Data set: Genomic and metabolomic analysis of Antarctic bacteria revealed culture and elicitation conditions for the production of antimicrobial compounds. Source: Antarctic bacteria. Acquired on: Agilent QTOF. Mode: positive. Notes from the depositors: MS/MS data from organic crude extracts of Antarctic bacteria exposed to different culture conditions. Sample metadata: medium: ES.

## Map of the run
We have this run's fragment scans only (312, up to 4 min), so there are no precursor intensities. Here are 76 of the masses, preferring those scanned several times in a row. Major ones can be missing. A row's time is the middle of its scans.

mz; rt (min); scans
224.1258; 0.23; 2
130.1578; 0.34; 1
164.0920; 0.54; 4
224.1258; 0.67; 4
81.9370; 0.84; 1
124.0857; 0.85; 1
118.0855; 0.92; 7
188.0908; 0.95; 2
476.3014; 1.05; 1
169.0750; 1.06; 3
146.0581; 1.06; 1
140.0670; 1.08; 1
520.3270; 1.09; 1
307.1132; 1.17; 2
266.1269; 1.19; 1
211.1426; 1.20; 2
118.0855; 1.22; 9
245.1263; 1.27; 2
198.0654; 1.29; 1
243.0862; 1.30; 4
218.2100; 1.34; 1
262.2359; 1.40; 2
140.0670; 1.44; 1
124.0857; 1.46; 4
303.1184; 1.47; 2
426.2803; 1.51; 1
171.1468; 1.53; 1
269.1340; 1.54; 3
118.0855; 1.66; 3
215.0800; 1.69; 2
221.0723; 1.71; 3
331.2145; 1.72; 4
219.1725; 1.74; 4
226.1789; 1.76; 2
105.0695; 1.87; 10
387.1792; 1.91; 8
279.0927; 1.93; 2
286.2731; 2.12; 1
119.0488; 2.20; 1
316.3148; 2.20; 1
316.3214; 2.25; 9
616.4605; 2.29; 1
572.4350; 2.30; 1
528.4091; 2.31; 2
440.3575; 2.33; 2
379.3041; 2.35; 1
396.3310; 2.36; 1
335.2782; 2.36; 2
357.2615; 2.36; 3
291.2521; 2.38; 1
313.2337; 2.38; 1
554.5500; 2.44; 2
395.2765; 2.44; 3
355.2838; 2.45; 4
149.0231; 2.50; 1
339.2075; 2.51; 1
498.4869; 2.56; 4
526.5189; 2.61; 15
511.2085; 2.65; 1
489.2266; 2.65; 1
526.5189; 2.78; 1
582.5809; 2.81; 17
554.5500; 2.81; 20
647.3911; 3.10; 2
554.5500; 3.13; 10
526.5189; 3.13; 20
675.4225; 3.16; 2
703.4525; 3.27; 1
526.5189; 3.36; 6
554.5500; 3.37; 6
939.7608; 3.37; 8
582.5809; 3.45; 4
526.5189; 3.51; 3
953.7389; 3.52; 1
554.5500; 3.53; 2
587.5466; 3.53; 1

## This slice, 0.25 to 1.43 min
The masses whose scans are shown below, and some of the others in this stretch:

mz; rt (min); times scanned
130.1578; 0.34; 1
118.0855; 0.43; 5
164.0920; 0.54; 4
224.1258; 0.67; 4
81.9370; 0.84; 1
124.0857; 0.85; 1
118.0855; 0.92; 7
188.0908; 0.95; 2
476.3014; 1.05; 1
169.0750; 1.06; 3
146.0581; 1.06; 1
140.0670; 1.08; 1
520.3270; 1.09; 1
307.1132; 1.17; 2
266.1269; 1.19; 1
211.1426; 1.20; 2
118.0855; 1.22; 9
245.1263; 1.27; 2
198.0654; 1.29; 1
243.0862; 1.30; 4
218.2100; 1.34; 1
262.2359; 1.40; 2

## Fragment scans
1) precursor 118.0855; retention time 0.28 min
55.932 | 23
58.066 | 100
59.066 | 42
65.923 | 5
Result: Tentative composition C5H12NO2+.
Assigned peaks: m/z 58.066 C3H8N+ (loss of C2H4O2)

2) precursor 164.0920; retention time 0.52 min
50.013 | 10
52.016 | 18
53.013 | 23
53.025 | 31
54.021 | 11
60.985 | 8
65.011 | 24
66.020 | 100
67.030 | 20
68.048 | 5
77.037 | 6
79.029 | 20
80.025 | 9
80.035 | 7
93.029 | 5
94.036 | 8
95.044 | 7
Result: Likely 6-dimethylaminopurine, CN(C)c1ncnc2nc[nH]c12 (C7H9N5, [M+H]+).
Assigned peaks: m/z 80.025 C3H2N3+ (loss of C4H8N2); m/z 79.029 C4H3N2+ (loss of C3H7N3); m/z 68.048 C4H6N+ (loss of C3H4N4); m/z 67.030 C3H3N2+ (loss of C4H7N3); m/z 53.013 C2HN2+
Ranked candidates for C7H9N5 [M+H]+: 6-dimethylaminopurine, CN(C)c1ncnc2nc[nH]c12 0.87; none of these 0.13

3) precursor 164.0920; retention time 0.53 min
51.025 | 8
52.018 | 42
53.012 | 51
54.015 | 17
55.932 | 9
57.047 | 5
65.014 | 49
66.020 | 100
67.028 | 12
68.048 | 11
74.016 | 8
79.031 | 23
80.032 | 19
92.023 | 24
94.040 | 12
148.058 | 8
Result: Likely 6-dimethylaminopurine, CN(C)c1ncnc2nc[nH]c12 (C7H9N5, [M+H]+).
Assigned peaks: m/z 94.040 C4H4N3+ (loss of C3H6N2); m/z 92.023 C4H2N3+ (loss of C3H8N2); m/z 68.048 C4H6N+ (loss of C3H4N4); m/z 67.028 C3H3N2+ (loss of C4H7N3); m/z 65.014 C3HN2+ (loss of C4H9N3); m/z 53.012 C2HN2+; m/z 52.018 C3H2N+
Ranked candidates for C7H9N5 [M+H]+: 6-dimethylaminopurine, CN(C)c1ncnc2nc[nH]c12 0.84; none of these 0.16

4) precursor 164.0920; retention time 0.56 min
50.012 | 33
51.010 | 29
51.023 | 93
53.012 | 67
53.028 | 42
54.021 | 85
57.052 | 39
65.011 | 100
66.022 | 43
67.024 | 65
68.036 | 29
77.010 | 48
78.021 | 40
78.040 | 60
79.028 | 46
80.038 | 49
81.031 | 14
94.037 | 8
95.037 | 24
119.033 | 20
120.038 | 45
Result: Tentative composition C7H10N5+.
Assigned peaks: m/z 79.028 C4H3N2+ (loss of C3H7N3); m/z 53.012 C2HN2+; m/z 51.023 C4H3+
Ranked candidates for C7H9N5 [M+H]+: 6-dimethylaminopurine, CN(C)c1ncnc2nc[nH]c12 0.34; none of these 0.66

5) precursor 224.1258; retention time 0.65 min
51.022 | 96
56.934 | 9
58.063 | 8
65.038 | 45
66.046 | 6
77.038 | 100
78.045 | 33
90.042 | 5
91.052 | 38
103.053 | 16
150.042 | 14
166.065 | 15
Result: Ion formula C12H18NO3+; adduct and structure open. This scan alone may not settle the call.
Assigned peaks: m/z 103.053 C8H7+; m/z 91.052 C7H7+; m/z 77.038 C6H5+; m/z 65.038 C5H5+; m/z 51.022 C4H3+

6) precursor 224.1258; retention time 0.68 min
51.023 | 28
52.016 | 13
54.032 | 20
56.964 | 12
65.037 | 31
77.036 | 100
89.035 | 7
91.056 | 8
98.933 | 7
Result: Ion formula C12H18NO3+; adduct and structure open. This scan alone may not settle the call. Much of the strong signal is not assigned to this ion.

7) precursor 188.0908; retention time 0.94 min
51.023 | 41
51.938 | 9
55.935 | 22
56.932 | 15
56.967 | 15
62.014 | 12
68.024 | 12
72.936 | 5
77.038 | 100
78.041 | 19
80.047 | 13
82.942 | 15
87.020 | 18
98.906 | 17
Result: Fragments with one fitting formula: 51.023 C4H3+. Ranked ion formulas (unconfirmed): C8H14NO4+ 0.20. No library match.

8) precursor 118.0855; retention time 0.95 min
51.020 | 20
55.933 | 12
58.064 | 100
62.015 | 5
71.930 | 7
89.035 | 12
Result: Tentative composition C5H12NO2+.
Assigned peaks: m/z 58.064 C3H8N+ (loss of C2H4O2)

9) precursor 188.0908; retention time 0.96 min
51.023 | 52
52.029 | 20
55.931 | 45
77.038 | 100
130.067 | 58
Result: Tentative composition C8H14NO4+.
Assigned peaks: m/z 77.038 C6H5+; m/z 51.023 C4H3+

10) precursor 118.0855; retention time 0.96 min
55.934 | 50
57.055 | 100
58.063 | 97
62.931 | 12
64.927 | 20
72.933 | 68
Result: Ion formula C5H12NO2+; adduct and structure open. This scan alone may not settle the call. Much of the strong signal is not assigned to this ion.

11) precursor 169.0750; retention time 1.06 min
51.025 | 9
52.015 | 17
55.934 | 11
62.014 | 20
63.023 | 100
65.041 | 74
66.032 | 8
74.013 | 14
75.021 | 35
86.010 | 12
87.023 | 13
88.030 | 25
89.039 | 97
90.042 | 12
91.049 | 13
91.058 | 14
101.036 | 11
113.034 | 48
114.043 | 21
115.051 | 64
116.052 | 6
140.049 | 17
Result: Ion formula C11H9N2+; adduct and structure open. This scan alone may not settle the call. Much of the strong signal is not assigned to this ion.

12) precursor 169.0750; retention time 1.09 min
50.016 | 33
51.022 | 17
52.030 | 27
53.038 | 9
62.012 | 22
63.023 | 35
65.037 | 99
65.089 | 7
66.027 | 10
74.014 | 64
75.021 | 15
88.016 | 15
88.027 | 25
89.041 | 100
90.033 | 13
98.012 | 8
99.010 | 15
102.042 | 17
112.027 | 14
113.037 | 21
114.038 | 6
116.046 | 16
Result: Ion C11H9N2+, likely [M+H]+ of C11H8N2; structure open. This scan alone may not settle the call.
Assigned peaks: m/z 113.037 C9H5+ (loss of C2H4N2); m/z 90.033 C6H4N+ (loss of C5H5N); m/z 65.037 C5H5+; m/z 63.023 C5H3+; m/z 53.038 C4H5+; m/z 51.022 C4H3+
Ranked candidates for C11H8N2 [M+H]+: Norharman, c1ccc2c(c1)[nH]c1cnccc12 0.48; C1=Cc2c[nH]c3cccc(c23)C=N1 0.04; none of these 0.48

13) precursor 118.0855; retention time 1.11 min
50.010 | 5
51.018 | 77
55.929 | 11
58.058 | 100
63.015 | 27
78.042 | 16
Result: Ion formula C5H12NO2+; adduct and structure open. This scan alone may not settle the call. Much of the strong signal is not assigned to this ion.

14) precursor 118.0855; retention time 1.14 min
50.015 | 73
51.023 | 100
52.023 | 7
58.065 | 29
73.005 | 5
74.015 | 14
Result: Tentative composition C5H12NO2+.
Assigned peaks: m/z 58.065 C3H8N+ (loss of C2H4O2); m/z 51.023 C4H3+

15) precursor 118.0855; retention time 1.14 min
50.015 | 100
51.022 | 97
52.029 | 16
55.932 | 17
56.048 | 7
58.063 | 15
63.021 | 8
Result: Ion formula C5H12NO2+; adduct and structure open. This scan alone may not settle the call.
Assigned peaks: m/z 51.022 C4H3+

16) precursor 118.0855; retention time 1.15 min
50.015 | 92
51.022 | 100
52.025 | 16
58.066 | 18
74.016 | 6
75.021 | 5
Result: Tentative composition C5H12NO2+.
Assigned peaks: m/z 58.066 C3H8N+ (loss of C2H4O2); m/z 51.022 C4H3+

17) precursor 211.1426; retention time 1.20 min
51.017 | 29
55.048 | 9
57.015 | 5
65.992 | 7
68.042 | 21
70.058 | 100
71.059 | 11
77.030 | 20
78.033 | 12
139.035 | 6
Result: Tentative composition C11H19N2O2+. This scan alone may not settle the call. Much of the strong signal is not assigned to this ion.

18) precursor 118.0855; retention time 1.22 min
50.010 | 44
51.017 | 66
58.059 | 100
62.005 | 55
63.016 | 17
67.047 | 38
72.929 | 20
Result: Ion formula C5H12NO2+; adduct and structure open. This scan alone may not settle the call. Much of the strong signal is not assigned to this ion.

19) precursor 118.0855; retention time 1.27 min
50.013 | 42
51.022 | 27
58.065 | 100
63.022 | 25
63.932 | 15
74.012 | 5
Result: Tentative composition C5H12NO2+.
Assigned peaks: m/z 58.065 C3H8N+ (loss of C2H4O2); m/z 51.022 C4H3+

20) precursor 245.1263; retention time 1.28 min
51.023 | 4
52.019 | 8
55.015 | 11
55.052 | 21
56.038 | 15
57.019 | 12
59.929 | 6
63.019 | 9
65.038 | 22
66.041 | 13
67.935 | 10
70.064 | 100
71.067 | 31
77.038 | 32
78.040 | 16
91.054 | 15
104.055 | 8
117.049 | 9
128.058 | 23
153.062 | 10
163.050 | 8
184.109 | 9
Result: Ion C14H17N2O2+, likely [M+H]+ of C14H16N2O2; structure open. This scan alone may not settle the call.
Assigned peaks: m/z 163.050 C8H7N2O2+ (loss of C6H10); m/z 91.054 C7H7+; m/z 77.038 C6H5+; m/z 70.064 C4H8N+; m/z 65.038 C5H5+; m/z 52.019 C3H2N+; m/z 51.023 C4H3+

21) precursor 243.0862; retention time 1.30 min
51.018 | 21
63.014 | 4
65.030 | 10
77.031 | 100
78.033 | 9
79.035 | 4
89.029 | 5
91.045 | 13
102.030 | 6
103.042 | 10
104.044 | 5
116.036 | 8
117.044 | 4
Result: Ion formula C12H11N4O2+; adduct and structure open. This scan alone may not settle the call. Much of the strong signal is not assigned to this ion.

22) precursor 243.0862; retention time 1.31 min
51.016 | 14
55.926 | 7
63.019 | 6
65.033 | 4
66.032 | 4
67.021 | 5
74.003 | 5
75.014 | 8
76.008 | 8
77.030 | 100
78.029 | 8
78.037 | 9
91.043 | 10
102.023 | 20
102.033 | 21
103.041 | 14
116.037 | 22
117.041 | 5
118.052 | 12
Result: Ion formula C12H11N4O2+; adduct and structure open. This scan alone may not settle the call. Much of the strong signal is not assigned to this ion.

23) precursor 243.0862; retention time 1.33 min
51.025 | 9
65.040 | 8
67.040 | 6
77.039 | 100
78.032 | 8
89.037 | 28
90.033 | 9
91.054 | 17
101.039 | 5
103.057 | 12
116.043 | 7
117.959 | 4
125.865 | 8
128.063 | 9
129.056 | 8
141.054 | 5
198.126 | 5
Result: Likely lumichrome, Cc1cc2nc3[nH]c(=O)[nH]c(=O)c3nc2cc1C (C12H10N4O2, [M+H]+). This scan alone may not settle the call.
Assigned peaks: m/z 101.039 C8H5+; m/z 91.054 C7H7+; m/z 90.033 C6H4N+; m/z 89.037 C7H5+; m/z 78.032 C5H4N+; m/z 77.039 C6H5+ phenyl; m/z 65.040 C5H5+
Ranked candidates for C12H10N4O2 [M+H]+: lumichrome, Cc1cc2nc3[nH]c(=O)[nH]c(=O)c3nc2cc1C 0.84; none of these 0.16

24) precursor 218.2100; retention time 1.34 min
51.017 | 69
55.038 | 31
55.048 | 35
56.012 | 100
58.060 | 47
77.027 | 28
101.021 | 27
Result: Tentative composition C12H28NO2+. This scan alone may not settle the call. Much of the strong signal is not assigned to this ion.

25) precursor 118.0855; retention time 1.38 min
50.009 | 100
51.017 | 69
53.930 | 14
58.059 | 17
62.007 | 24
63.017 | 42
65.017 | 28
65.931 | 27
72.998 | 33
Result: Ion formula C5H12NO2+; adduct and structure open. This scan alone may not settle the call. Much of the strong signal is not assigned to this ion.

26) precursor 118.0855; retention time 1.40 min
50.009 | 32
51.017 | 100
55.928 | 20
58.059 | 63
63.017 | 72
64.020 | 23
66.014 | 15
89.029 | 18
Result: Ion formula C5H12NO2+; adduct and structure open. This scan alone may not settle the call. Much of the strong signal is not assigned to this ion.

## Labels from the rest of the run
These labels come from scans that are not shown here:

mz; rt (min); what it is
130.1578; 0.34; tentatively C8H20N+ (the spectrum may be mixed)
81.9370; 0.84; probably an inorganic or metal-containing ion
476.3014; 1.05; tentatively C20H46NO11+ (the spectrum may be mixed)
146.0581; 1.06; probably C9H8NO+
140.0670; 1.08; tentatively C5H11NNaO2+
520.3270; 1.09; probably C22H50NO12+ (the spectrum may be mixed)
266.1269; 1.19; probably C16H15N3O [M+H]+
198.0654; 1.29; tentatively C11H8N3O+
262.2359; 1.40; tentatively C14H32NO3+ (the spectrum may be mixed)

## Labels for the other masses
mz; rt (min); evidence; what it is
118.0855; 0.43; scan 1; tentatively C5H12NO2+
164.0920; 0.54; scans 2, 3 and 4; likely 6-dimethylaminopurine, C7H9N5 [M+H]+
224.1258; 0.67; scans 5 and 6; probably C12H18NO3+
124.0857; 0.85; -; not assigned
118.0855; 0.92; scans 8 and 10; tentatively C5H12NO2+
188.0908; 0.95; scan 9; tentatively C8H14NO4+
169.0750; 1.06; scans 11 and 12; probably C11H8N2 [M+H]+
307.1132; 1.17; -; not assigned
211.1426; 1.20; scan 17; tentatively C11H19N2O2+ (the spectrum may be mixed)
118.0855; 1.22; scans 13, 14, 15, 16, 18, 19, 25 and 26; probably C5H12NO2+ (the spectrum may be mixed)
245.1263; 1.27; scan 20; probably C14H16N2O2 [M+H]+
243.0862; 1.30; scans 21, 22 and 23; likely lumichrome, C12H10N4O2 [M+H]+
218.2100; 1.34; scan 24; tentatively C12H28NO2+ (the spectrum may be mixed)